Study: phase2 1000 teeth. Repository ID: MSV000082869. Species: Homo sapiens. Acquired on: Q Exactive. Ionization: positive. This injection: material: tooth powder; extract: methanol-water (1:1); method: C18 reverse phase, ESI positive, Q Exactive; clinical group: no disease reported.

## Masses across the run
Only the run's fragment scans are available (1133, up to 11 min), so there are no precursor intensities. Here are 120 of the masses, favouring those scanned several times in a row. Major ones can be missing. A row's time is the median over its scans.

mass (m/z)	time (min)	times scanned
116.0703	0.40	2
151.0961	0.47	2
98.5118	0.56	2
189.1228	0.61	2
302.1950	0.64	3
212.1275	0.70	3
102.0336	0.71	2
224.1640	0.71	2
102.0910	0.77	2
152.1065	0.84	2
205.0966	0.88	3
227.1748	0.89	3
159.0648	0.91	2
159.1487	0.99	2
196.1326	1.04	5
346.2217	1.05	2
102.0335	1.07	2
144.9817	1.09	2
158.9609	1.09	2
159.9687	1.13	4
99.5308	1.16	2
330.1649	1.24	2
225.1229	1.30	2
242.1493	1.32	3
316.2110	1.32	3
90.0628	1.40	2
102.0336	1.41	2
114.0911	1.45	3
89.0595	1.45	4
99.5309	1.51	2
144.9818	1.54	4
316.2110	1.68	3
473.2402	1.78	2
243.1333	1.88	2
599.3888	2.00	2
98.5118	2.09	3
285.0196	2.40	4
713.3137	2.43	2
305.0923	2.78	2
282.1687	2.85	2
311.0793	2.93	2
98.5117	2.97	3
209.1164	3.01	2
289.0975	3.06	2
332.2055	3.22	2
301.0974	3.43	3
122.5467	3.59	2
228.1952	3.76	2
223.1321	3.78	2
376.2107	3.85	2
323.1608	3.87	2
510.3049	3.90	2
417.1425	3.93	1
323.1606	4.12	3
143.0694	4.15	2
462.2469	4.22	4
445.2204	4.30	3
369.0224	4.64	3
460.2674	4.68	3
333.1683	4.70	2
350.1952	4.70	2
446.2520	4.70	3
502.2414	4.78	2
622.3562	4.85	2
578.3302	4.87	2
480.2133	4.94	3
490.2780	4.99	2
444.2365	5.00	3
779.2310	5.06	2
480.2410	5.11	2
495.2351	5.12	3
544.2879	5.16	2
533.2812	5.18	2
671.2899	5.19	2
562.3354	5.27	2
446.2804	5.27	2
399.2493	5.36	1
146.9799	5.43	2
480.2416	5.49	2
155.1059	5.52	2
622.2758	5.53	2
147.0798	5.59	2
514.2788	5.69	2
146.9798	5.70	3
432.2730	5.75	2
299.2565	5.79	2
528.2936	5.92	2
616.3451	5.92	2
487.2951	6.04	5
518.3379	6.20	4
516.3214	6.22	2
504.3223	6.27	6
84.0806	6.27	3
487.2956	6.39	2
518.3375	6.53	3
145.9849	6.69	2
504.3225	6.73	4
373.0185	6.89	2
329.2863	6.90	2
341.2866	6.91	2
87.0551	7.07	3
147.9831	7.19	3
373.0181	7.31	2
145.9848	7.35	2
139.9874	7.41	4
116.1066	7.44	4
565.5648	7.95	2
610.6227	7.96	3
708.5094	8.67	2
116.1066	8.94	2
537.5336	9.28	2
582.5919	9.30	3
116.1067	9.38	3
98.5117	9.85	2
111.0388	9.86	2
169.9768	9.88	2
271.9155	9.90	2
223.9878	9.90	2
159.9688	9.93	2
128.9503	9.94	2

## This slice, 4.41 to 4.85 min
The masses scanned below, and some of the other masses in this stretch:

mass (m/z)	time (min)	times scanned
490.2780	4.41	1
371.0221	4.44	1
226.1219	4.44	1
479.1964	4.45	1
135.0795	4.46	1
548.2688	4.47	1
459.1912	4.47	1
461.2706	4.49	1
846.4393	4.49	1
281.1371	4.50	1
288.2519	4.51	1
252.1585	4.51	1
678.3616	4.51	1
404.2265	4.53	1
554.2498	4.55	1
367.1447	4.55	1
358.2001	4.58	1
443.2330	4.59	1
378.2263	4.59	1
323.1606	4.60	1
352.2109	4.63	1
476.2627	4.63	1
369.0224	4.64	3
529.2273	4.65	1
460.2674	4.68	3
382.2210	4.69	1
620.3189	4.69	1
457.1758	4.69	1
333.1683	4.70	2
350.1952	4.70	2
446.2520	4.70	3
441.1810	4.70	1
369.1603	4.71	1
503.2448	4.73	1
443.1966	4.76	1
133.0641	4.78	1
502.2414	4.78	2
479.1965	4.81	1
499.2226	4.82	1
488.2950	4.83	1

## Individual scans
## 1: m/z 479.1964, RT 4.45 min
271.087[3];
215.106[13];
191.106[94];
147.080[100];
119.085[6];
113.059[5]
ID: Fragments with one fitting formula: 119.085 C9H11+. Formula candidates: C18H31N4O11+ 0.49.

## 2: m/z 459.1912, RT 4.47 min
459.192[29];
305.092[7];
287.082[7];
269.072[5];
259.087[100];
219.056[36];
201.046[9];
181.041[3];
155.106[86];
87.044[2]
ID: Formula candidates: C25H32O6P+ 0.53. If C25H32O6P+: fragments: 305.092 C16H18O4P+, 287.082 C16H16O3P+, 155.106 C9H15O2+.

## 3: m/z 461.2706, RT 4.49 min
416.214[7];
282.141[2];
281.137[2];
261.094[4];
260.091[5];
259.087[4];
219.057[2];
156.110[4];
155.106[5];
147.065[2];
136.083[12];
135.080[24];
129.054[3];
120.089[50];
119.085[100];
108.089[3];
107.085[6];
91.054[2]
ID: Tentatively N=C(N)c1ccc(OCCCC2CCN(CCCOc3ccc(C(=N)N)cc3)CC2)cc1 (C25H35N5O2, [M+Na]+). What was isolated is the M+1 isotope of that ion.

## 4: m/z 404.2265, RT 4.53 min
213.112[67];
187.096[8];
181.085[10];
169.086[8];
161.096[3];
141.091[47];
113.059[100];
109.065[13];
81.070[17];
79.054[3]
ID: C19H34NO8+; most likely C19H30O8 as [M+NH4]+. No structure assigned. Class: Carboxylic acids and derivatives.
Peaks: 81.070 C6H9+; 109.065 C7H9O+; 113.059 C6H9O2+; 141.091 C8H13O2+; 169.086 C9H13O3+; 181.085 C10H13O3+; 187.096 C9H15O4+; 213.112 C11H17O4+

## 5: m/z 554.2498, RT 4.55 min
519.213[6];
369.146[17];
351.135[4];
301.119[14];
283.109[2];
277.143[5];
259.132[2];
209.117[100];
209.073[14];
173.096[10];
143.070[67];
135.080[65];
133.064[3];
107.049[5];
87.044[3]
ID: C28H41ClNO8+; most likely C28H37ClO8 as [M+NH4]+. No structure assigned. Class: Benzene and substituted derivatives.
Peaks: 107.049 C7H7O+; 135.080 C9H11O+; 143.070 C7H11O3+; 173.096 C12H13O+; 209.073 C12H14ClO+; 209.117 C12H17O3+; 277.143 C16H21O4+; 301.119 C15H22ClO4+; 369.146 C19H26ClO5+; 519.213 C28H36ClO7+

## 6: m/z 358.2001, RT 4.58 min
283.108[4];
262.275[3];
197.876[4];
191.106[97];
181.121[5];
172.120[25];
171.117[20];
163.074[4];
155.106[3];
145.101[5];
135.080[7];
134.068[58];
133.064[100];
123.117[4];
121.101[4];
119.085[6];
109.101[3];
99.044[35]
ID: Composition C21H28NO4+; not identified further.
Peaks: 99.044 C5H7O2+; 119.085 C9H11+; 121.101 C9H13+; 133.064 C9H9O+; 135.080 C9H11O+; 145.101 C11H13+; 171.117 C13H15+; 191.106 C12H15O2+

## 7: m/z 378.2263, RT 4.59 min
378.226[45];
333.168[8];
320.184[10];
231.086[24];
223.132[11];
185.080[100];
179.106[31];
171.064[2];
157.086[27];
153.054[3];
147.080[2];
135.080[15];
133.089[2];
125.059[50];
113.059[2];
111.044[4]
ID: Best ion formula, uncertain: C21H32NO5+.
Peaks: 125.059 C7H9O2+; 135.080 C9H11O+; 157.086 C8H13O3+; 179.106 C11H15O2+; 185.080 C9H13O4+; 223.132 C13H19O3+; 320.184 C18H26NO4+; 333.168 C19H25O5+; 378.226 C21H32NO5+ precursor

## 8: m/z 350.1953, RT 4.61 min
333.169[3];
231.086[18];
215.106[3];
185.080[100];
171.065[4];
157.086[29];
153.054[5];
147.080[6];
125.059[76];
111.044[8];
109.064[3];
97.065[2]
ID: Best ion formula, uncertain: C19H28NO5+.
Peaks: 111.044 C6H7O2+; 125.059 C7H9O2+; 147.080 C10H11O+; 153.054 C8H9O3+; 157.086 C8H13O3+; 185.080 C9H13O4+

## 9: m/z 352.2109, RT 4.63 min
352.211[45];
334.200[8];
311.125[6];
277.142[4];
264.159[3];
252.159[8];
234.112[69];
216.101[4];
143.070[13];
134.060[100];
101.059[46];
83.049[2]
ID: C19H30NO5+; most likely C19H29NO5 as [M+H]+. No structure assigned. Class: Benzene and substituted derivatives.
Peaks: 101.059 C5H9O2+; 134.060 C8H8NO+; 143.070 C7H11O3+; 234.112 C13H16NO3+; 252.159 C14H22NO3+; 277.142 C16H21O4+; 334.200 C19H28NO4+; 352.211 C19H30NO5+ precursor

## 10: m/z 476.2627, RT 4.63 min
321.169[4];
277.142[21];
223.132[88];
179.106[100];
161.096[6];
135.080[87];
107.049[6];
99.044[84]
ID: C26H38NO7+; most likely C26H34O7 as [M+NH4]+. No structure assigned.
Chance of each structure for C26H34O7 [M+NH4]+: C=CC(=O)OCCOCCOc1ccc(C(C)(C)c2ccc(OCCOCCO)cc2)cc1 (in silico), p=0.20; none of these, p=0.80
Peaks: 99.044 C5H7O2+; 107.049 C7H7O+; 135.080 C9H11O+; 161.096 C11H13O+; 179.106 C11H15O2+; 223.132 C13H19O3+; 277.142 C16H21O4+

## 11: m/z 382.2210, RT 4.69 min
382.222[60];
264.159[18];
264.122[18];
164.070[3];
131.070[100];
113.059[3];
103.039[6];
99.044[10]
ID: Best ion formula, uncertain: C20H32NO6+.
Peaks: 99.044 C5H7O2+; 103.039 C4H7O3+; 131.070 C6H11O3+; 264.122 C14H18NO4+; 264.159 C15H22NO3+; 382.222 C20H32NO6+ precursor

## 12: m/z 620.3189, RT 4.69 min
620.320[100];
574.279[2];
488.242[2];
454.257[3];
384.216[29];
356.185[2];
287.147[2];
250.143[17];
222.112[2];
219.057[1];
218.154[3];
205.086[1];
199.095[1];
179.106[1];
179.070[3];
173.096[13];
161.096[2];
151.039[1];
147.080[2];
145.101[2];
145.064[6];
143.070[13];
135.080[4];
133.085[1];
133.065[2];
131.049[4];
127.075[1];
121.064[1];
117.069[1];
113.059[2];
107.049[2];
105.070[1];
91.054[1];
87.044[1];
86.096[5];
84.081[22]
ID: Fragments with one fitting formula: 145.101 C11H13+, 143.070 C7H11O3+, 86.096 C5H12N+, 84.081 C5H10N+. Often a marker: 86.096 (leucine or isoleucine immonium), 84.081 (lysine or pipecolate immonium); isomers are possible. Formula candidates: C36H46NO8+ 0.40.

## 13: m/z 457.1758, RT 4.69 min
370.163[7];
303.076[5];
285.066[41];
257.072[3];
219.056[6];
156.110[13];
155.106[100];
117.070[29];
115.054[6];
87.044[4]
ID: Fragments with one fitting formula: 155.106 C9H15O2+, 117.070 C9H9+, 115.054 C9H7+. Formula candidates: C24H26FN2O6+ 0.22.

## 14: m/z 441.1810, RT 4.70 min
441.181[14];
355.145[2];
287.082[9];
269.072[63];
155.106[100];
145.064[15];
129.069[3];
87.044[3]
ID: Fragments with one fitting formula: 155.106 C9H15O2+. Formula candidates: C25H30O5P+ 0.42.

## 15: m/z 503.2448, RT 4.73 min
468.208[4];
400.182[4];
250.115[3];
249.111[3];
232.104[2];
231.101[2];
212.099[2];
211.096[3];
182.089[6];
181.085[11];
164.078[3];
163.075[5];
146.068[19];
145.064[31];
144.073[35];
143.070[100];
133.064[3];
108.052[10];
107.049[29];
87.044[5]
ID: C27H36NO8+; most likely C27H32O8 as [M+NH4]+. No structure assigned. Class: Benzene and substituted derivatives. What was isolated is the M+1 isotope of that ion.

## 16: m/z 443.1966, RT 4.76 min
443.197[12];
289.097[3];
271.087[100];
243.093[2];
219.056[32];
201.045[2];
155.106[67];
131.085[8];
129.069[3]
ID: Fragments with one fitting formula: 131.085 C10H11+. Formula candidates: C25H32O5P+ 0.46.

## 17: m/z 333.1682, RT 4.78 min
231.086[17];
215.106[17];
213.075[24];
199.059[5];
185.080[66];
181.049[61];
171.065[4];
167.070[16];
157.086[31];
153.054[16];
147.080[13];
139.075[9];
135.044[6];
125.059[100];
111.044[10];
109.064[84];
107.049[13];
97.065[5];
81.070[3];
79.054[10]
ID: Best ion formula, uncertain: C19H25O5+.
Peaks: 79.054 C6H7+; 97.065 C6H9O+; 107.049 C7H7O+; 109.064 C7H9O+; 111.044 C6H7O2+; 125.059 C7H9O2+; 135.044 C8H7O2+; 139.075 C8H11O2+; 147.080 C10H11O+; 153.054 C8H9O3+; 157.086 C8H13O3+; 167.070 C9H11O3+; 171.065 C8H11O4+; 181.049 C9H9O4+; 185.080 C9H13O4+; 199.059 C9H11O5+; 213.075 C10H13O5+; 215.106 C14H15O2+

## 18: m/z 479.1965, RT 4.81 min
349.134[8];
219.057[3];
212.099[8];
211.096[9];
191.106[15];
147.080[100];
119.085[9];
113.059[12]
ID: Formula candidates: C18H31N4O11+ 0.51. If right, neutral C18H30N4O11, [M+H]+. If C18H31N4O11+: assigned product ions: 349.134 C12H21N4O8+, 211.096 C11H15O4+, 191.106 C12H15O2+, 147.080 C10H11O+, 119.085 C9H11+, 113.059 C6H9O2+.

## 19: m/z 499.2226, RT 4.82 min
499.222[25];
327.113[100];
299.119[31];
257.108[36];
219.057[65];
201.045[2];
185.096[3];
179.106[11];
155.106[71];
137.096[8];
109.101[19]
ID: Fragments with one fitting formula: 155.106 C9H15O2+, 109.101 C8H13+. Formula candidates: C28H36O6P+ 0.49.

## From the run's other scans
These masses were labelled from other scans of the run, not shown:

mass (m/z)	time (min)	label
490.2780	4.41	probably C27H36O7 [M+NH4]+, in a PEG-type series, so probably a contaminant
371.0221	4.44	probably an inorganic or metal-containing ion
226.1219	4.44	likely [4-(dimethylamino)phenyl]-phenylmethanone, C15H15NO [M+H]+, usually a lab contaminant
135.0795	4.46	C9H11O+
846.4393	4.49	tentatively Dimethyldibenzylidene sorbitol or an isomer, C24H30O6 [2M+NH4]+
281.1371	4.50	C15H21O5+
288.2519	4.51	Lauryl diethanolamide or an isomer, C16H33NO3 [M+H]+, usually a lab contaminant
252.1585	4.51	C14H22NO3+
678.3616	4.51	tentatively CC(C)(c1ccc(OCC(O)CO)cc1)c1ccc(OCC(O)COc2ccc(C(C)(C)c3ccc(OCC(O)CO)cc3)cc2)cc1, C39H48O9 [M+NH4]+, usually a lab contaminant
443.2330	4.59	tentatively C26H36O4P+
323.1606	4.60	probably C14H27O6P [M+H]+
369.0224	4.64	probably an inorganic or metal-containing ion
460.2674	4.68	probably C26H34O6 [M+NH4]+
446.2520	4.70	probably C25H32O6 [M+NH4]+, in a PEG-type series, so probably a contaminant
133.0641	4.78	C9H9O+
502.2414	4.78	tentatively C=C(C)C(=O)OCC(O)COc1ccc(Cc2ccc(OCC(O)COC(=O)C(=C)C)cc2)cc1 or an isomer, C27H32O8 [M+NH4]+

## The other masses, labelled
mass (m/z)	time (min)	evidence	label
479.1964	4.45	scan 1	not assigned
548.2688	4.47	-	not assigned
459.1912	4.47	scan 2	not assigned
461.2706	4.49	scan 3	perhaps an isotope peak of C25H35N5NaO2+
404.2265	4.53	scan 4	probably C19H30O8 [M+NH4]+
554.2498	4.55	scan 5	probably C28H37ClO8 [M+NH4]+
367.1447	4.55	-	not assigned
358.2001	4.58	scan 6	C21H28NO4+
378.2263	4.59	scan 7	tentatively C21H32NO5+
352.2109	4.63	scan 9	probably C19H29NO5 [M+H]+
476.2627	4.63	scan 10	probably C26H34O7 [M+NH4]+
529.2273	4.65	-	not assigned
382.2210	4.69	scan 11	tentatively C20H32NO6+
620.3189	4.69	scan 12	not assigned
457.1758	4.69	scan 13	not assigned
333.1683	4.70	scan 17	tentatively C19H25O5+
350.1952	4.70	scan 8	tentatively C19H28NO5+
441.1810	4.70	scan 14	not assigned
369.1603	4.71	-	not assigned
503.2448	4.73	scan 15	perhaps an isotope peak of C27H36NO8+
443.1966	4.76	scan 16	not assigned
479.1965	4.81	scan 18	not assigned
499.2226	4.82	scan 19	not assigned
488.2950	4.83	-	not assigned